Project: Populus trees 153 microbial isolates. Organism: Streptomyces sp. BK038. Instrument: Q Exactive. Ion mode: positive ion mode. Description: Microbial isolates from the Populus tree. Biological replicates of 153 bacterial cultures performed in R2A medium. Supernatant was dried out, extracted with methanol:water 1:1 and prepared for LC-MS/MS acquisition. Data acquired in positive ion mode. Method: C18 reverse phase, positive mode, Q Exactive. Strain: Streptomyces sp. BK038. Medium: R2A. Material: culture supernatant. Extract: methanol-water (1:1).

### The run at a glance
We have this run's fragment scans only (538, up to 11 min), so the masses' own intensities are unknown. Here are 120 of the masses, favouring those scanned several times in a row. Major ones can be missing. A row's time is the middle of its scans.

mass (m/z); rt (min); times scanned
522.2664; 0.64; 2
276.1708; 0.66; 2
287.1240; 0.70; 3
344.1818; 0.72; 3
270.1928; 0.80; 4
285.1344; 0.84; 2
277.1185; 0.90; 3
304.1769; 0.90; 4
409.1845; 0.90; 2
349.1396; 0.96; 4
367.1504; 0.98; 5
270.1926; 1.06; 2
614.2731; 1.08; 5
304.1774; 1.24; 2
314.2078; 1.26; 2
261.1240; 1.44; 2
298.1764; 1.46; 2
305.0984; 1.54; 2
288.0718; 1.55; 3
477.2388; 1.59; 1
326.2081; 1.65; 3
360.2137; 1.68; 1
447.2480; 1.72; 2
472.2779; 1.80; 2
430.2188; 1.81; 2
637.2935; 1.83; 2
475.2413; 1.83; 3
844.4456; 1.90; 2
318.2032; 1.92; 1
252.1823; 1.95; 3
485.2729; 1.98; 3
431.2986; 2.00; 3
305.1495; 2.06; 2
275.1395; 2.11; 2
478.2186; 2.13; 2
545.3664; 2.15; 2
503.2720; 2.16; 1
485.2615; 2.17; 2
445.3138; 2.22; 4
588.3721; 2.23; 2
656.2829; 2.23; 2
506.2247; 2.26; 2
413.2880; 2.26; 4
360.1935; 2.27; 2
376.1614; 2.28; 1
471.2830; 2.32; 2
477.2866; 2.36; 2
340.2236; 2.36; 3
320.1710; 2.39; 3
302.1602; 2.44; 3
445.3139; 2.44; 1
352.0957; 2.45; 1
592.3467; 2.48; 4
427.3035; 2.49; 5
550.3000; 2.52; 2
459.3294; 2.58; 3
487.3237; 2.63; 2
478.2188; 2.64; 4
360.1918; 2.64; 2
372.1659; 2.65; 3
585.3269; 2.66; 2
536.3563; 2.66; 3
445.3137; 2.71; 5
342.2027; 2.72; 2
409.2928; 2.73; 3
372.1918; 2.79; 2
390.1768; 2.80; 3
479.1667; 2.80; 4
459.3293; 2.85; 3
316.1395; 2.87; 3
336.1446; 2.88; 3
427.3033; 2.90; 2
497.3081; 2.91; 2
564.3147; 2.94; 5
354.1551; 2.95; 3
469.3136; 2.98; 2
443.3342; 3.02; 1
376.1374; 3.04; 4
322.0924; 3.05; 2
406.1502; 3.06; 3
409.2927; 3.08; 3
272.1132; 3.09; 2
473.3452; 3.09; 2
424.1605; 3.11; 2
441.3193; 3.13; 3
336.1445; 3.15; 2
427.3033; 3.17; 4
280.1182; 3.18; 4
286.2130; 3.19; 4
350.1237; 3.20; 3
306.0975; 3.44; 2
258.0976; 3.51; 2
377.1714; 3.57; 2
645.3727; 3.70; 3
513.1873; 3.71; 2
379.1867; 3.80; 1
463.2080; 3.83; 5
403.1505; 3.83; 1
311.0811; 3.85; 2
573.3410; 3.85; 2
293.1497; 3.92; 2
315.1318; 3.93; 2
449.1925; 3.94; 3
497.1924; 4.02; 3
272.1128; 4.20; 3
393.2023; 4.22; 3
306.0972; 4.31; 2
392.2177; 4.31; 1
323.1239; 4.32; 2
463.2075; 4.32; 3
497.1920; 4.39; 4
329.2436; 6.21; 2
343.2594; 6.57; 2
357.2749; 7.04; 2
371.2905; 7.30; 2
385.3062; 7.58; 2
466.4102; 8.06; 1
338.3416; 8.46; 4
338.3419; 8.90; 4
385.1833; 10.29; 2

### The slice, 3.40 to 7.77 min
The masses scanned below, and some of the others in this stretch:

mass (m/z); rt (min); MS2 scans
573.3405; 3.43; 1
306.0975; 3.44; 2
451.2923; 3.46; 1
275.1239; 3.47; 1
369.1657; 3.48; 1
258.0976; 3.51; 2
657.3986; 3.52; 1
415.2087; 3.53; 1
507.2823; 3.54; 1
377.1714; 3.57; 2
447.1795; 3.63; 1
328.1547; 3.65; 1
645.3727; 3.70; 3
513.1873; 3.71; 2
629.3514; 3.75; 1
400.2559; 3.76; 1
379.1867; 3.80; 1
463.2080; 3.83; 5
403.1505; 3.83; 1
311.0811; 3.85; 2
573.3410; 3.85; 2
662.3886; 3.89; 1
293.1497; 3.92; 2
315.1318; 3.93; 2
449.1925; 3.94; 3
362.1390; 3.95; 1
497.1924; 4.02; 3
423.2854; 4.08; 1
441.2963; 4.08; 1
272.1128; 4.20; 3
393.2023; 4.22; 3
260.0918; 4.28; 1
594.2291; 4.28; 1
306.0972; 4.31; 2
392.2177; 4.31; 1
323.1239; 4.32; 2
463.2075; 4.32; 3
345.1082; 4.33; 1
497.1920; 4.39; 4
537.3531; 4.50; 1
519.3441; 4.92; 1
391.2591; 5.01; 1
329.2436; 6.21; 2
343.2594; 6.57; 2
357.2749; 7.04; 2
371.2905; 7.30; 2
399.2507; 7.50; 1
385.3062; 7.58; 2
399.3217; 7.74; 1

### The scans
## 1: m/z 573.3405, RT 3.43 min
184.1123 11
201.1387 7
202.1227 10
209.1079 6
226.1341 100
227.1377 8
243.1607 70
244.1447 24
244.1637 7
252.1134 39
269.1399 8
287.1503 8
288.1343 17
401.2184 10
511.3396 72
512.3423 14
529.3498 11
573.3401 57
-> Losses from the precursor: CO2 to 529.3498. No confident formula. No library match.

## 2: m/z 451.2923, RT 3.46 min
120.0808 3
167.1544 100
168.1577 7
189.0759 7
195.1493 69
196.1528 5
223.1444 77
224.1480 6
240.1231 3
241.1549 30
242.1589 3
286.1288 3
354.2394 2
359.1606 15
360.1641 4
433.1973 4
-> Tentative composition C23H39N4O5+.
Annotated peaks: 167.1544 C10H19N2+ | 189.0759 C8H13O5+ | 195.1493 C11H19N2O+ | 223.1444 C12H19N2O2+ | 241.1549 C12H21N2O3+

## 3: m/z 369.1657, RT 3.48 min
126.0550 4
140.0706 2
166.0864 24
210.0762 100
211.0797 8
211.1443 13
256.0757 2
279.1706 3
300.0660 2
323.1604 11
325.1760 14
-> Likely formula C17H24N2O7 ([M+H]+, ion C17H25N2O7+). Likely class: Carboxylic acids and derivatives.
Annotated peaks: 166.0864 C9H12NO2+ | 210.0762 C10H12NO4+ | 211.1443 C11H19N2O2+ | 323.1604 C16H23N2O5+ (loss of CH2O2) | 325.1760 C16H25N2O5+ (loss of CO2)

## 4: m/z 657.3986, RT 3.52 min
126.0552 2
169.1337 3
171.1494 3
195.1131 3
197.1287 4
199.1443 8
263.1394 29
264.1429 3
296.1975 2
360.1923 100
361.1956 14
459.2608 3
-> [M+H]+ of C34H52N6O7; probably CC(C)C(N)C(=O)NC(C(=O)NC(C(=O)N1CCCC1C(=O)N1CCCC1C(=O)NC(Cc1ccccc1)C(=O)O)C(C)C)C(C)C or a near isomer. Likely class: Polypeptides.
Annotated peaks: 197.1287 C10H17N2O2+ | 199.1443 C10H19N2O2+ | 263.1394 C14H19N2O3+ | 360.1923 C19H26N3O4+

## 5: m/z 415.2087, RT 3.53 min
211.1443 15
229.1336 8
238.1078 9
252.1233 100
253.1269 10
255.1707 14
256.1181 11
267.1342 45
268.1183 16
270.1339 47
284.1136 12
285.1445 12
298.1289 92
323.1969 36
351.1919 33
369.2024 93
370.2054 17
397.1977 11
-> Likely formula C19H30N2O8 ([M+H]+, ion C19H31N2O8+).
Annotated peaks: 211.1443 C11H19N2O2+ | 238.1078 C12H16NO4+ | 252.1233 C13H18NO4+ | 255.1707 C13H23N2O3+ | 256.1181 C12H18NO5+ | 267.1342 C13H19N2O4+ | 268.1183 C13H18NO5+ | 270.1339 C13H20NO5+ | 284.1136 C13H18NO6+ | 285.1445 C13H21N2O5+ | 298.1289 C14H20NO6+ | 323.1969 C17H27N2O4+ (loss of C2H4O4) | 351.1919 C18H27N2O5+ (loss of CH2O2 + H2O) | 369.2024 C18H29N2O6+ (loss of CH2O2) | 397.1977 C19H29N2O7+ (loss of H2O)

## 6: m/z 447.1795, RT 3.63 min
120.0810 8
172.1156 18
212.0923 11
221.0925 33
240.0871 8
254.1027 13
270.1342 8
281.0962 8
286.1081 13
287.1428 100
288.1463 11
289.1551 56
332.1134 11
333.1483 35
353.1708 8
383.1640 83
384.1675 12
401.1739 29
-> Probably not a sample metabolite as such: calcium adduct ion, CaC15H36N2O8Cl+.

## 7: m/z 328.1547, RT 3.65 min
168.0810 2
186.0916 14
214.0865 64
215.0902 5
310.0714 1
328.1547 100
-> Likely formula C19H21NO4 ([M+H]+, ion C19H22NO4+).
Annotated peaks: 186.0916 C12H12NO+ | 214.0865 C13H12NO2+ | 328.1547 C19H22NO4+ precursor

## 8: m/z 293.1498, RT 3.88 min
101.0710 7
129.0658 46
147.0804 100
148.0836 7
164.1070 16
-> Composition C15H21N2O4+; not identified further. Likely class: Carboxylic acids and derivatives.
Annotated peaks: 101.0710 C4H9N2O+ | 129.0658 C5H9N2O2+ | 147.0804 C10H11O+ | 164.1070 C10H14NO+

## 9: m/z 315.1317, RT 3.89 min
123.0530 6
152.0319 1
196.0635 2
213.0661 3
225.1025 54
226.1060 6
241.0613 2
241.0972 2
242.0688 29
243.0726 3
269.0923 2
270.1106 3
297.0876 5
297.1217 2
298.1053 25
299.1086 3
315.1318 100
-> Likely formula C15H20N2O4 ([M+Na]+, ion C15H20N2NaO4+). Likely class: Carboxylic acids and derivatives.
Annotated peaks: 123.0530 C4H8N2NaO+ | 213.0661 C12H9N2O2+ | 225.1025 C14H13N2O+ | 270.1106 C14H17NNaO3+ (loss of CH3NO) | 298.1053 C15H17NNaO4+ (loss of NH3) | 315.1318 C15H20N2NaO4+ precursor

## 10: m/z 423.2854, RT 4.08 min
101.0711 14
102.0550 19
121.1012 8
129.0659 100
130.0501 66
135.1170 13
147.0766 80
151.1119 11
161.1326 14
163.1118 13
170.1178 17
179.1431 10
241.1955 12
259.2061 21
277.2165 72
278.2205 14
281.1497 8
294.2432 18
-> Likely formula C23H38N2O5 ([M+H]+, ion C23H39N2O5+). Likely class: Carboxylic acids and derivatives.
Annotated peaks: 101.0711 C4H9N2O+ | 102.0550 C4H8NO2+ | 121.1012 C9H13+ | 129.0659 C5H9N2O2+ | 130.0501 C5H8NO3+ | 135.1170 C10H15+ | 147.0766 C5H11N2O3+ | 151.1119 C10H15O+ | 161.1326 C12H17+ | 163.1118 C11H15O+ | 170.1178 C9H16NO2+ | 179.1431 C12H19O+ | 241.1955 C18H25+ | 259.2061 C18H27O+ | 277.2165 C18H29O2+ | 281.1497 C14H21N2O4+ | 294.2432 C18H32NO2+

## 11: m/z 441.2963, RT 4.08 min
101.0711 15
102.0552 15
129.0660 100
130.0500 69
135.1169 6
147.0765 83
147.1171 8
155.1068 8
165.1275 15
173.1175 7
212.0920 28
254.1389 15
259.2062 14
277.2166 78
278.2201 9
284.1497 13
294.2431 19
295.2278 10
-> Likely formula C23H40N2O6 ([M+H]+, ion C23H41N2O6+). Likely class: Carboxylic acids and derivatives.
Annotated peaks: 101.0711 C4H9N2O+ | 102.0552 C4H8NO2+ | 129.0660 C5H9N2O2+ | 130.0500 C5H8NO3+ | 135.1169 C10H15+ | 147.0765 C5H11N2O3+ | 147.1171 C11H15+ | 155.1068 C9H15O2+ | 165.1275 C11H17O+ | 173.1175 C9H17O3+ | 212.0920 C10H14NO4+ | 254.1389 C13H20NO4+ | 259.2062 C18H27O+ | 277.2166 C18H29O2+ | 284.1497 C14H22NO5+ | 294.2431 C18H32NO2+ | 295.2278 C18H31O3+

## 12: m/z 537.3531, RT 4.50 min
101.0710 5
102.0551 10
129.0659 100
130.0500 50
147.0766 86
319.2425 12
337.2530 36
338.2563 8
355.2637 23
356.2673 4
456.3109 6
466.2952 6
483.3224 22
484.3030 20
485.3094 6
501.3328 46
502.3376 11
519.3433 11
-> Likely formula C29H48N2O7 ([M+H]+, ion C29H49N2O7+). Likely class: Steroids and steroid derivatives.
Annotated peaks: 101.0710 C4H9N2O+ | 102.0551 C4H8NO2+ | 129.0659 C5H9N2O2+ | 130.0500 C5H8NO3+ | 147.0766 C5H11N2O3+ | 355.2637 C24H35O2+ | 456.3109 C28H42NO4+ | 466.2952 C29H40NO4+ | 483.3224 C29H43N2O4+ (loss of 3 H2O) | 501.3328 C29H45N2O5+ (loss of 2 H2O) | 519.3433 C29H47N2O6+ (loss of H2O)

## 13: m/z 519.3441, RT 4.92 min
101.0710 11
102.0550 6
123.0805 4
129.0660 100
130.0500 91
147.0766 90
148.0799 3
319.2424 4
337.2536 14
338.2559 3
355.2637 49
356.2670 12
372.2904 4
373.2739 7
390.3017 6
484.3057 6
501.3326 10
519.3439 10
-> Composition C29H47N2O6+; not identified further. Likely class: Steroids and steroid derivatives.
Annotated peaks: 101.0710 C4H9N2O+ | 102.0550 C4H8NO2+ | 129.0660 C5H9N2O2+ | 130.0500 C5H8NO3+ | 147.0766 C5H11N2O3+ | 337.2536 C24H33O+ | 355.2637 C24H35O2+ | 372.2904 C24H38NO2+ | 373.2739 C24H37O3+ | 390.3017 C24H40NO3+ | 484.3057 C29H42NO5+ (loss of H2O + NH3) | 501.3326 C29H45N2O5+ (loss of H2O) | 519.3439 C29H47N2O6+ precursor

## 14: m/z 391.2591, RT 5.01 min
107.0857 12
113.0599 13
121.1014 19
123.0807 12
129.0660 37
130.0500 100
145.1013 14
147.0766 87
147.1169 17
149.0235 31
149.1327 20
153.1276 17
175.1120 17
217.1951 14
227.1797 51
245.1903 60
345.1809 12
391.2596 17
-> Likely formula C22H34N2O4 ([M+H]+, ion C22H35N2O4+).
Annotated peaks: 107.0857 C8H11+ | 113.0599 C6H9O2+ | 121.1014 C9H13+ | 123.0807 C8H11O+ | 129.0660 C5H9N2O2+ | 130.0500 C5H8NO3+ | 145.1013 C11H13+ | 147.0766 C5H11N2O3+ | 147.1169 C11H15+ | 149.0235 C8H5O3+ | 149.1327 C11H17+ | 153.1276 C10H17O+ | 175.1120 C12H15O+ | 217.1951 C16H25+ | 227.1797 C17H23+ | 245.1903 C17H25O+ | 391.2596 C22H35N2O4+ precursor

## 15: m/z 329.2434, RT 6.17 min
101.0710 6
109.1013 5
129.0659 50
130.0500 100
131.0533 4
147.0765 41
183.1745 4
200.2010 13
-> C17H32N2O4, [M+H]+, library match (level 2). SMILES CCCCCCCCCCCC(=O)NC(CCC(N)=O)C(=O)O Branching and double-bond position are not determined by this spectrum.
Annotated peaks: 101.0710 C4H9N2O+ | 109.1013 C8H13+ | 129.0659 C5H9N2O2+ | 130.0500 C5H8NO3+ | 147.0765 C5H11N2O3+ | 183.1745 C12H23O+ | 200.2010 C12H26NO+

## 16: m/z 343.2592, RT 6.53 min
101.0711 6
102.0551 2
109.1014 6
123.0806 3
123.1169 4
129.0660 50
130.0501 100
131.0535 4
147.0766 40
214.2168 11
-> Likely formula C18H34N2O4 ([M+H]+, ion C18H35N2O4+). Likely class: Carboxylic acids and derivatives.
Annotated peaks: 101.0711 C4H9N2O+ | 109.1014 C8H13+ | 123.1169 C9H15+ | 129.0660 C5H9N2O2+ | 130.0501 C5H8NO3+ | 147.0766 C5H11N2O3+ | 214.2168 C13H28NO+

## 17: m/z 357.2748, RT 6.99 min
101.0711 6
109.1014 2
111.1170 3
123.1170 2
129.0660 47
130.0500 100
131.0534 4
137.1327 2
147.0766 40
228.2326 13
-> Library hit: Gln-C14:0; C19H36N2O4; [M+H]+; CCCCCCCCCCCCCC(=O)NC(CCC(N)=O)C(=O)O. Chain, branch and double-bond positions are not determined.
Annotated peaks: 101.0711 C4H9N2O+ | 109.1014 C8H13+ | 111.1170 C8H15+ | 123.1170 C9H15+ | 129.0660 C5H9N2O2+ | 130.0500 C5H8NO3+ | 137.1327 C10H17+ | 147.0766 C5H11N2O3+ | 228.2326 C14H30NO+

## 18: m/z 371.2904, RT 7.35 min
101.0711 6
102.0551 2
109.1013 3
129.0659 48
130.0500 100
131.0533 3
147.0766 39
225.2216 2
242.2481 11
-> Likely formula C20H38N2O4 ([M+H]+, ion C20H39N2O4+). Likely class: Carboxylic acids and derivatives.
Annotated peaks: 101.0711 C4H9N2O+ | 129.0659 C5H9N2O2+ | 130.0500 C5H8NO3+ | 147.0766 C5H11N2O3+ | 242.2481 C15H32NO+
Structure candidates for C20H38N2O4 [M+H]+, most likely first: 5-amino-5-oxo-2-(pentadecanoylamino)pentanoic acid, CCCCCCCCCCCCCCC(=O)NC(CCC(N)=O)C(=O)O (in silico), p=9% | not listed, p=91%

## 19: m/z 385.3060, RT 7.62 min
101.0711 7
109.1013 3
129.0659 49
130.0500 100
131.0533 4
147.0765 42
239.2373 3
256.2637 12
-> Level 2: Gln-C16:0 | C21H40N2O4 | [M+H]+ | CCCCCCCCCCCCCCCC(=O)NC(CCC(N)=O)C(=O)O Chain isomers are possible.
Annotated peaks: 101.0711 C4H9N2O+ | 109.1013 C8H13+ | 129.0659 C5H9N2O2+ | 130.0500 C5H8NO3+ | 147.0765 C5H11N2O3+ | 239.2373 C16H31O+ | 256.2637 C16H34NO+

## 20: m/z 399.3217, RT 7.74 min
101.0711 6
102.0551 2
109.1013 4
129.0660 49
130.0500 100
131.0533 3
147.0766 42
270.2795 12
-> Likely formula C22H42N2O4 ([M+H]+, ion C22H43N2O4+). Likely class: Carboxylic acids and derivatives.
Annotated peaks: 101.0711 C4H9N2O+ | 129.0660 C5H9N2O2+ | 130.0500 C5H8NO3+ | 147.0766 C5H11N2O3+ | 270.2795 C17H36NO+
Structure candidates for C22H42N2O4 [M+H]+, most likely first: 5-amino-2-(heptadecanoylamino)-5-oxopentanoic acid, CCCCCCCCCCCCCCCCC(=O)NC(CCC(N)=O)C(=O)O (in silico), p=12% | not listed, p=88%

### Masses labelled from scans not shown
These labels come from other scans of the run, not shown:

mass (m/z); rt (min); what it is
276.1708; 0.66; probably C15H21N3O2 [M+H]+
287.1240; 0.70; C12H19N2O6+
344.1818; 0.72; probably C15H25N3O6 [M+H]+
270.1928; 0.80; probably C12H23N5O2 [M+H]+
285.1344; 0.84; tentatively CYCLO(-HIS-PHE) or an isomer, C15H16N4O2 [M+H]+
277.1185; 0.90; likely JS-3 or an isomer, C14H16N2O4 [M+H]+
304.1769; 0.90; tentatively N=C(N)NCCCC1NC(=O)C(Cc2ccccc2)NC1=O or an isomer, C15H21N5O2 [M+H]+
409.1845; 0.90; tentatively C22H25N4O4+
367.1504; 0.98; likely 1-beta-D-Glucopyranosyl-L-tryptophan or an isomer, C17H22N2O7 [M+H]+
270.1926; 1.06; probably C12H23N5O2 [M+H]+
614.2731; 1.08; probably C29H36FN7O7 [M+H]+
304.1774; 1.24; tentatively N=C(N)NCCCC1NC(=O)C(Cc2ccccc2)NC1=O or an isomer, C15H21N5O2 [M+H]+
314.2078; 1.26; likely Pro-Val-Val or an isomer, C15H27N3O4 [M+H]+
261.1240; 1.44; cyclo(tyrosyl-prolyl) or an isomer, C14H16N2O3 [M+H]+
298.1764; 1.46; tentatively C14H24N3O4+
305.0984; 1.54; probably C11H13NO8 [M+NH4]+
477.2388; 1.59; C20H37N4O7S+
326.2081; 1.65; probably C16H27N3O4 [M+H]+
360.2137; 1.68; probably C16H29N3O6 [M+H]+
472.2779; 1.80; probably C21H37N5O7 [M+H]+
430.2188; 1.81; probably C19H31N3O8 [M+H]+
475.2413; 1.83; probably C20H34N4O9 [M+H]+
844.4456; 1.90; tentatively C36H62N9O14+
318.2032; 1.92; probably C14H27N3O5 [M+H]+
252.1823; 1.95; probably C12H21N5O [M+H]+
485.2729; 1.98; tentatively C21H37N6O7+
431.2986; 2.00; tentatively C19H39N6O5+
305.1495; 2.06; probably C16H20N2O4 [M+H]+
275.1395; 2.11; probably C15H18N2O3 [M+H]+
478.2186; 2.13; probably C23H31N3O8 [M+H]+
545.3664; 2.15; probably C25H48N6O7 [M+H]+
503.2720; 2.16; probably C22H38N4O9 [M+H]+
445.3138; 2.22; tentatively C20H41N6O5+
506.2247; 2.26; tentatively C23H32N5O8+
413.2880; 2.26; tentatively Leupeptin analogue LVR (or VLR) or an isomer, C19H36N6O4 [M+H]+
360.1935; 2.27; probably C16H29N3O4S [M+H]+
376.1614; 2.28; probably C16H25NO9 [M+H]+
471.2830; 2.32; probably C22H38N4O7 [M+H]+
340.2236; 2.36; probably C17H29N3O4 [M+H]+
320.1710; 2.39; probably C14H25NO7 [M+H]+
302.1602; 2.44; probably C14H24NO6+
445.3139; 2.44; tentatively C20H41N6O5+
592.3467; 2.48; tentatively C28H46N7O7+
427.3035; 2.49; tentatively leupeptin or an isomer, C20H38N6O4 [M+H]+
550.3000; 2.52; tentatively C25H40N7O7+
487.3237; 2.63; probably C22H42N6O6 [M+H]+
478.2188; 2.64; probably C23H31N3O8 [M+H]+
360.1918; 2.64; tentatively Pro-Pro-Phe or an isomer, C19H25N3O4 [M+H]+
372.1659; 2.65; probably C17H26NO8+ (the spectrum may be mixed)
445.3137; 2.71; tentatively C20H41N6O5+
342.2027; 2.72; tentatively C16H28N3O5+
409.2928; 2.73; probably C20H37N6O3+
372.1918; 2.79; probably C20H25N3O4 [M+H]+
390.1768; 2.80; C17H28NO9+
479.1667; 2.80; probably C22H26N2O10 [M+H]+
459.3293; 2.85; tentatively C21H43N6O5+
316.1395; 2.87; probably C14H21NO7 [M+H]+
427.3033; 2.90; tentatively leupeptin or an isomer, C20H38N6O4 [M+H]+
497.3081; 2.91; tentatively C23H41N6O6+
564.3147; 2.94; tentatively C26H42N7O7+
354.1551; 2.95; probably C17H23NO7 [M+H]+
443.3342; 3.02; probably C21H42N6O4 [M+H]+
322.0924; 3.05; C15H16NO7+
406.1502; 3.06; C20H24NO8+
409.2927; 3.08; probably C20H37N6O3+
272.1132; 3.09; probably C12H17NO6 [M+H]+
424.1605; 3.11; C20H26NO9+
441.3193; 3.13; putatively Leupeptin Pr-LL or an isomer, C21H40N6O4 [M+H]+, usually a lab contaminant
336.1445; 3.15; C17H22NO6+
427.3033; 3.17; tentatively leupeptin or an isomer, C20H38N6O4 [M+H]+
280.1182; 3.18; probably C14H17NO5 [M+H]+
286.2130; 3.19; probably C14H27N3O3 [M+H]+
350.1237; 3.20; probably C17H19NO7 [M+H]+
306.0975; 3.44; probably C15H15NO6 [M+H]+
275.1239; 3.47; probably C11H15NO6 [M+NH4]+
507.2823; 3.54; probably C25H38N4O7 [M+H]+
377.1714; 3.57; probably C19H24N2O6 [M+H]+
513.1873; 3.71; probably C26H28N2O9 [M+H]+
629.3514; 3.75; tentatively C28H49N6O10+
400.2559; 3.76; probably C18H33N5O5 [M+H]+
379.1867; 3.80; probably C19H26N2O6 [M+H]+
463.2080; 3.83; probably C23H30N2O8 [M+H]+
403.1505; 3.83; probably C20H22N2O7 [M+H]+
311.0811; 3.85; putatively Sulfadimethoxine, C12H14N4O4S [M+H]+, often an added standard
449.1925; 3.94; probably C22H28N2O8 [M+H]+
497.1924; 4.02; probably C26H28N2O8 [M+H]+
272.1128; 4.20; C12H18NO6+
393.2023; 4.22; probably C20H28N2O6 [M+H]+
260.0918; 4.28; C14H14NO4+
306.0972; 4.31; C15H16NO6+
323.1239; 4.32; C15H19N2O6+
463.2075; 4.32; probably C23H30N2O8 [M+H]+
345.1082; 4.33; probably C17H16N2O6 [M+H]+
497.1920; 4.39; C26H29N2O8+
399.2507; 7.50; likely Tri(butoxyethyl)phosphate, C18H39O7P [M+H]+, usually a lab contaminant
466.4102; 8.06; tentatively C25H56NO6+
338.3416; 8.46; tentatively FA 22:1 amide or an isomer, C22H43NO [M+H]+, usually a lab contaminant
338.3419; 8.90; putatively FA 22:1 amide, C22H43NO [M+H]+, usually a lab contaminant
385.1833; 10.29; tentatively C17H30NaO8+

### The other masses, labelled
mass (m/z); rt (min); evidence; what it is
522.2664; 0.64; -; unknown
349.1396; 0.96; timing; probably [M+H-H2O]+ of the molecule that gives 367.1504 (likely 1-beta-D-Glucopyranosyl-L-tryptophan or an isomer)
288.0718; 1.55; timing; probably [M+H]+ of the molecule that gives 305.0984 (C11H13NO8)
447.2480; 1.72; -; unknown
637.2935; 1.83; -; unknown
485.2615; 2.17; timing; probably [M+H-H2O]+ of the molecule that gives 503.2720 (C22H38N4O9)
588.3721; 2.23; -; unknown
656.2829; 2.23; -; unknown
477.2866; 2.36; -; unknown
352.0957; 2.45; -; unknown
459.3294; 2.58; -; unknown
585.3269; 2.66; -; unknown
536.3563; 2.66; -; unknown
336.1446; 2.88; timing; probably [M+H-H2O]+ of the molecule that gives 354.1551 (C17H23NO7)
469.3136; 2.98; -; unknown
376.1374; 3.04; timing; probably [M+Na]+ of the molecule that gives 354.1551 (C17H23NO7)
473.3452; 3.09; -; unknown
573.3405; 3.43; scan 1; unknown
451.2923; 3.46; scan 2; tentatively C23H39N4O5+
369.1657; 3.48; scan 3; probably C17H24N2O7 [M+H]+
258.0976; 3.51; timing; probably [M+H]+ of the molecule that gives 275.1239 (C11H15NO6)
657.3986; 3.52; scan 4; likely CC(C)C(N)C(=O)NC(C(=O)NC(C(=O)N1CCCC1C(=O)N1CCCC1C(=O)NC(Cc1ccccc1)C(=O)O)C(C)C)C(C)C or an isomer, C34H52N6O7 [M+H]+
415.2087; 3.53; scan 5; probably C19H30N2O8 [M+H]+
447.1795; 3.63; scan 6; probably a calcium adduct ion
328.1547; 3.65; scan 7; probably C19H21NO4 [M+H]+
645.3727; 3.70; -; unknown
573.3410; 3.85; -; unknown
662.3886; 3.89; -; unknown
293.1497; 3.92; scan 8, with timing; probably [M+H]+ of the molecule that gives 315.1318 (C15H20N2O4)
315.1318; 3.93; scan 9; probably C15H20N2O4 [M+Na]+
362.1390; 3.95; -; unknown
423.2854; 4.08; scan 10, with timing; probably [M+H-H2O]+ of the molecule that gives 441.2963 (C23H40N2O6)
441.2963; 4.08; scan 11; probably C23H40N2O6 [M+H]+
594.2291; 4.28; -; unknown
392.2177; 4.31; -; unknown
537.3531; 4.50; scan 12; probably C29H48N2O7 [M+H]+
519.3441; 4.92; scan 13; C29H47N2O6+
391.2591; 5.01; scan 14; probably C22H34N2O4 [M+H]+
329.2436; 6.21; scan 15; putatively CCCCCCCCCCCC(=O)NC(CCC(N)=O)C(=O)O or an isomer, C17H32N2O4 [M+H]+
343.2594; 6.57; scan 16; probably C18H34N2O4 [M+H]+
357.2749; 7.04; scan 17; putatively Gln-C14:0 or an isomer, C19H36N2O4 [M+H]+
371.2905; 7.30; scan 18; probably C20H38N2O4 [M+H]+
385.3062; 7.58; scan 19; putatively Gln-C16:0 or an isomer, C21H40N2O4 [M+H]+
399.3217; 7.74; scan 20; probably C22H42N2O4 [M+H]+

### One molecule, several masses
- At 0.98 min, 2 masses probably come from one molecule, likely 1-beta-D-Glucopyranosyl-L-tryptophan or an isomer (C17H22N2O7): 367.1504 [M+H]+ and 349.1396 [M+H-H2O]+.
- At 1.54 min, 2 masses probably come from one molecule, C11H13NO8: 305.0984 [M+NH4]+ and 288.0718 [M+H]+.
- At 2.16 min, 2 masses probably come from one molecule, C22H38N4O9: 503.2720 [M+H]+ and 485.2615 [M+H-H2O]+.
- At 2.95 min, 3 masses probably come from one molecule, C17H23NO7: 354.1551 [M+H]+, 376.1374 [M+Na]+ and 336.1446 [M+H-H2O]+.
- At 3.47 min, 2 masses probably come from one molecule, C11H15NO6: 275.1239 [M+NH4]+ and 258.0976 [M+H]+.
- At 3.93 min, 2 masses probably come from one molecule, C15H20N2O4: 315.1318 [M+Na]+ and 293.1497 [M+H]+.
- At 4.08 min, 2 masses probably come from one molecule, C23H40N2O6: 441.2963 [M+H]+ and 423.2854 [M+H-H2O]+.